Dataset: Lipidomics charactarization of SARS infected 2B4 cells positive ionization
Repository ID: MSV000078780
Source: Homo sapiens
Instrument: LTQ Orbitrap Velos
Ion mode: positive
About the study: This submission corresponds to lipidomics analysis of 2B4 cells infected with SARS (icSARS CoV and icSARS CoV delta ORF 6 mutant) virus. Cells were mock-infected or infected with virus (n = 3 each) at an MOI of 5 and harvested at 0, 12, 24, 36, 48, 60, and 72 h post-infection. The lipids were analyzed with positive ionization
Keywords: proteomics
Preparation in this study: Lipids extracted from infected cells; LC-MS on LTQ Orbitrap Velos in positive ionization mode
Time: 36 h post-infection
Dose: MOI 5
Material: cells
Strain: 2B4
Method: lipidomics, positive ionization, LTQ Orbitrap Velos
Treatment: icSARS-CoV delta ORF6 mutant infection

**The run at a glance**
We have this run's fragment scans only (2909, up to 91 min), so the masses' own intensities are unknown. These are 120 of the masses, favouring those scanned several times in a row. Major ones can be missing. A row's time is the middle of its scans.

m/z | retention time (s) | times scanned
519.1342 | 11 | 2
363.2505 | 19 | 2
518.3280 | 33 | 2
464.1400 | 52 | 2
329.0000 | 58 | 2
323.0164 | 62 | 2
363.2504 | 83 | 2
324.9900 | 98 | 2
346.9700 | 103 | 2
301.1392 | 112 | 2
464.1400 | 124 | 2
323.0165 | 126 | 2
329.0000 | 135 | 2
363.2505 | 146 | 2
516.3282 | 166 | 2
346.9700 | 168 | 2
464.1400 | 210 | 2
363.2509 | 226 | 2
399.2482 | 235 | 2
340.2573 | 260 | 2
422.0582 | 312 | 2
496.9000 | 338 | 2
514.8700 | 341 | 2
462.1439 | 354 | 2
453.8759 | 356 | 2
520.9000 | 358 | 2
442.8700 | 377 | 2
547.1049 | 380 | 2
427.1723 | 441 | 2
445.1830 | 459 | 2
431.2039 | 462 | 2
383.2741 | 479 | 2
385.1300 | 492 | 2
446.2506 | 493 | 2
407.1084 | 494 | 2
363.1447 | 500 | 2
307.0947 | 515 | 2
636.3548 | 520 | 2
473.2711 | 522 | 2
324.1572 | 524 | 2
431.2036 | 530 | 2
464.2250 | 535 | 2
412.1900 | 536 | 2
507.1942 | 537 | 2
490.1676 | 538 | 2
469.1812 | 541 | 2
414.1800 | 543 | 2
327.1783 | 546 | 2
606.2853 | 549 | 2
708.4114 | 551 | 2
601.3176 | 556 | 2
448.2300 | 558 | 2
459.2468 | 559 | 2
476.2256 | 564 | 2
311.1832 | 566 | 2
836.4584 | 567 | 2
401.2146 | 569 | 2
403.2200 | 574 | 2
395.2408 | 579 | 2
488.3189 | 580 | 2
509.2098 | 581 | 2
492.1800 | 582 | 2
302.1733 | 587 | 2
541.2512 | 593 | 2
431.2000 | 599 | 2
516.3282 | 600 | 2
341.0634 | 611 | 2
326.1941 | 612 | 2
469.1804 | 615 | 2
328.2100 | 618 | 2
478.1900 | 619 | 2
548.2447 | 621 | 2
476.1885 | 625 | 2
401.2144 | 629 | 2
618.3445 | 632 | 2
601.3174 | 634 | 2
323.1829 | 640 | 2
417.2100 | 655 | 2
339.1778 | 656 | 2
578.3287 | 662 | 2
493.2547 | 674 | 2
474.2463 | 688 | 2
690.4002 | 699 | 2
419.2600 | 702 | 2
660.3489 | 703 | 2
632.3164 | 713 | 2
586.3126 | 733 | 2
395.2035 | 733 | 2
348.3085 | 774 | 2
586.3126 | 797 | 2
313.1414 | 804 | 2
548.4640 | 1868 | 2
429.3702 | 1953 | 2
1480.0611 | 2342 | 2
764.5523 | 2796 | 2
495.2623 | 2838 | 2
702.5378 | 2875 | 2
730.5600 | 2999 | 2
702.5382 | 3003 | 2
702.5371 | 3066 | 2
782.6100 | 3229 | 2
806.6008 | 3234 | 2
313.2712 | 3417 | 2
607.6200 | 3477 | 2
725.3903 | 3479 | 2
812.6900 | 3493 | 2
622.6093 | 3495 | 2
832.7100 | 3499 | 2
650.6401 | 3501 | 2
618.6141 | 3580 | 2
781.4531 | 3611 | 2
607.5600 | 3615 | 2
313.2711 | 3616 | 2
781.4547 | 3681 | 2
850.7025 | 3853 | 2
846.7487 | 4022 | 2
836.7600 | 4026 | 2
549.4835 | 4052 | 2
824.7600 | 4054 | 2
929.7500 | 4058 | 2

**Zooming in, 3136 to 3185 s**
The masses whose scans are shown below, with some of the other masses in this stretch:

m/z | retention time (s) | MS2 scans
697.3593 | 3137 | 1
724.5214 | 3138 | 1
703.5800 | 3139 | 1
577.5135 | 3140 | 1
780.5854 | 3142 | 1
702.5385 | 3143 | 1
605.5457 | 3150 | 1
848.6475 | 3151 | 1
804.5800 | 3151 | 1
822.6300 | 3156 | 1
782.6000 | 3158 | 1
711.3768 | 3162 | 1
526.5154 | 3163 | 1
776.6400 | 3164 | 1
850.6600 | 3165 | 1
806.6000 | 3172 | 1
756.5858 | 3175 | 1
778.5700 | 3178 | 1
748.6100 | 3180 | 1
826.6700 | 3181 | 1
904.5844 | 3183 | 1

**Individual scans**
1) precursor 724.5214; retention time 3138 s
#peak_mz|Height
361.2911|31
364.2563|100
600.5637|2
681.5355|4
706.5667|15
Ion formula probably C41H75NO7P+.
Peak formulas, by exact mass:
- 364.2563 C18H39NO4P+

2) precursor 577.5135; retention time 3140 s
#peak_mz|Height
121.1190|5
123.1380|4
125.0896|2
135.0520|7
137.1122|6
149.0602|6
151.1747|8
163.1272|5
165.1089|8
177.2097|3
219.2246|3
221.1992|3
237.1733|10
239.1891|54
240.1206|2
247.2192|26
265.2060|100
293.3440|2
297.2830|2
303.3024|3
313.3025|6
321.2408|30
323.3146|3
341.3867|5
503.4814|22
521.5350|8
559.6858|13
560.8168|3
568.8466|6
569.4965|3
Ion formula probably C37H69O4+. This scan alone may not settle the call.

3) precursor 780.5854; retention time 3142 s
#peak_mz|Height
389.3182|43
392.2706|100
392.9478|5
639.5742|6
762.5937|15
Tentatively the lipid PE O-40:5 (C45H82NO7P, [M+H]+).

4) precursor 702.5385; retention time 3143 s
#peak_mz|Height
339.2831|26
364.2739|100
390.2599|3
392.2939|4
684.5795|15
Likely formula C39H76NO7P ([M+H]+, ion C39H77NO7P+).

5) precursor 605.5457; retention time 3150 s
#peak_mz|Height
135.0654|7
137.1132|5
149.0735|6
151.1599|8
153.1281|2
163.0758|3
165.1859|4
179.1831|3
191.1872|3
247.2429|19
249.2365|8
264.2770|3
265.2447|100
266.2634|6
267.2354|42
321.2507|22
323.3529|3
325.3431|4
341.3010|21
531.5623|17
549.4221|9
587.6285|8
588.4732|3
Ion formula probably C39H73O4+.

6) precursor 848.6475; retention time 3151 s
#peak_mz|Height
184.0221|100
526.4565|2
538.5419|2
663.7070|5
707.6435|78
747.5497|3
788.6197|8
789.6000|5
Ion formula probably C50H91NO7P+. Some main peaks are unassigned, so the spectrum may be mixed.

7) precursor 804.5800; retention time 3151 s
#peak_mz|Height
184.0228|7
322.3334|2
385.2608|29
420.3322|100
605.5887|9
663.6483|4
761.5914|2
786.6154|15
Ion formula probably C47H83NO7P+. This scan alone may not settle the call.

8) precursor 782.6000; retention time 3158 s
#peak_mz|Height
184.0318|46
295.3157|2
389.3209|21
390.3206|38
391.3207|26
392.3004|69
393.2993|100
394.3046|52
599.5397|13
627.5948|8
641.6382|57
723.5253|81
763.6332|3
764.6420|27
Ion formula probably C45H85NO7P+. This scan alone may not settle the call.
Peak formulas, by exact mass:
- 391.3207 C25H43O3+
- 393.2993 C24H41O4+
- 599.5397 C40H71O3+
- 723.5253 C42H76O7P+ (loss of C3H9N)

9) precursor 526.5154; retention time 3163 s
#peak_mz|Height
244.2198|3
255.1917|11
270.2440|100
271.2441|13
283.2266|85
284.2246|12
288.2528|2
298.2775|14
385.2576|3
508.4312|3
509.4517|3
Ion formula C33H68NO3+; adduct and structure open. This scan alone may not settle the call.
Peak formulas, by exact mass:
- 255.1917 C15H27O3+
- 270.2440 C16H32NO2+
- 283.2266 C17H31O3+

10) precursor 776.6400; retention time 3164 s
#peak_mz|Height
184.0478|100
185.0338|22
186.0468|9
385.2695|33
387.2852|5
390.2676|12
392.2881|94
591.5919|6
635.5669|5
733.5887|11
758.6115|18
Tentatively the lipid PC O-36:0 (C44H90NO7P, [M+H]+). This scan alone may not settle the call.
Peak formulas, by exact mass:
- 185.0338 C8H10O3P+
- 387.2852 C25H39O3+
- 635.5669 C37H80O5P+

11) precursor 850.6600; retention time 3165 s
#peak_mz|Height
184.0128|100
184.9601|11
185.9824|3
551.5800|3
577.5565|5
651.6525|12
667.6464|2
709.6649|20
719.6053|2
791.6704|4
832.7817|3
Tentatively the lipid PC 42:3 (C50H94NO8P, [M+H-H2O]+). This scan alone may not settle the call.
Peak formulas, by exact mass:
- 577.5565 C38H73O3+

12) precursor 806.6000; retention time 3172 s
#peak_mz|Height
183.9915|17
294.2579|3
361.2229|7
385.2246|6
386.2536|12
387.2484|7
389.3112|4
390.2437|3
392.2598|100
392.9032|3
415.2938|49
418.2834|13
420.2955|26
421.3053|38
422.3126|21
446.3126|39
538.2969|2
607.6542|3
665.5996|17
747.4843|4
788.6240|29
Ion formula probably C47H85NO7P+. This scan alone may not settle the call.

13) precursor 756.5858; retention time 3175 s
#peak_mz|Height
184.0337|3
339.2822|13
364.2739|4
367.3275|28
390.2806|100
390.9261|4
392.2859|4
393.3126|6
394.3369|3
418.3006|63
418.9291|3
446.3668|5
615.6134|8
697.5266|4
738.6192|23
Ion formula probably C43H83NO7P+. This scan alone may not settle the call.

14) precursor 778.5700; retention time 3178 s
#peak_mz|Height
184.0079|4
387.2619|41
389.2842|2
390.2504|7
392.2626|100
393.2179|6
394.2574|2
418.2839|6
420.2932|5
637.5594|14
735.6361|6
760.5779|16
Ion formula probably C45H81NO7P+. This scan alone may not settle the call.

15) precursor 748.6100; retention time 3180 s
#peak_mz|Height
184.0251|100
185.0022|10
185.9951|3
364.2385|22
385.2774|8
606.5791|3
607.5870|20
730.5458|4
Ion formula probably C42H87NO7P+. This scan alone may not settle the call.

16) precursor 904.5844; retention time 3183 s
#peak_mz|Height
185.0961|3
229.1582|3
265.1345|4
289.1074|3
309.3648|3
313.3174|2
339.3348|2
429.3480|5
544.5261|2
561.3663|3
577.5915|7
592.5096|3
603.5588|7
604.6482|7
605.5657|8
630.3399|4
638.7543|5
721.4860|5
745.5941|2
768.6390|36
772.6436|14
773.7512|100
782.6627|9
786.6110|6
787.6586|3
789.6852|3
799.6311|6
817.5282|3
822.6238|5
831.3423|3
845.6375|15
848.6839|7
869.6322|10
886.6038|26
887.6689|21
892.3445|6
Ion formula probably C47H87NO13P+. This scan alone may not settle the call. Some main peaks are unassigned, so the spectrum may be mixed.

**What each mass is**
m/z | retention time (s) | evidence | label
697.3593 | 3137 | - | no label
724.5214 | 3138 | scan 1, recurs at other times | tentatively C41H75NO7P+ (perhaps background, or a peak's tail)
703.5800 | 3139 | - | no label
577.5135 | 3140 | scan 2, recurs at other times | tentatively C37H69O4+ (perhaps background, or a peak's tail)
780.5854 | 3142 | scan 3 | tentatively PE O-40:5, C45H82NO7P [M+H]+
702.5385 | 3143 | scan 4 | probably C39H76NO7P [M+H]+
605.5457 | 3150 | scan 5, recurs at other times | tentatively C39H73O4+ (perhaps background, or a peak's tail)
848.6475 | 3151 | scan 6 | tentatively C50H91NO7P+ (the spectrum may be mixed)
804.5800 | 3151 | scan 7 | tentatively C47H83NO7P+
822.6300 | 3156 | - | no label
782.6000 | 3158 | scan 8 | tentatively C45H85NO7P+
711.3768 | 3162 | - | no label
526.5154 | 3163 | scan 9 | probably C33H68NO3+
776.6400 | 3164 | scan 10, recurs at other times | tentatively PC O-36:0, C44H90NO7P [M+H]+ (perhaps background, or a peak's tail)
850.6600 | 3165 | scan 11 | tentatively PC 42:3, C50H94NO8P [M+H-H2O]+
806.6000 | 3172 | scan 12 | tentatively C47H85NO7P+
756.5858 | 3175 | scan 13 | tentatively C43H83NO7P+
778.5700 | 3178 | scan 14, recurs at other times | tentatively C45H81NO7P+ (perhaps background, or a peak's tail)
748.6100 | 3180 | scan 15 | tentatively C42H87NO7P+
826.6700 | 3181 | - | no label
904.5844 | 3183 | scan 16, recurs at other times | tentatively C47H87NO13P+ (the spectrum may be mixed) (perhaps background, or a peak's tail)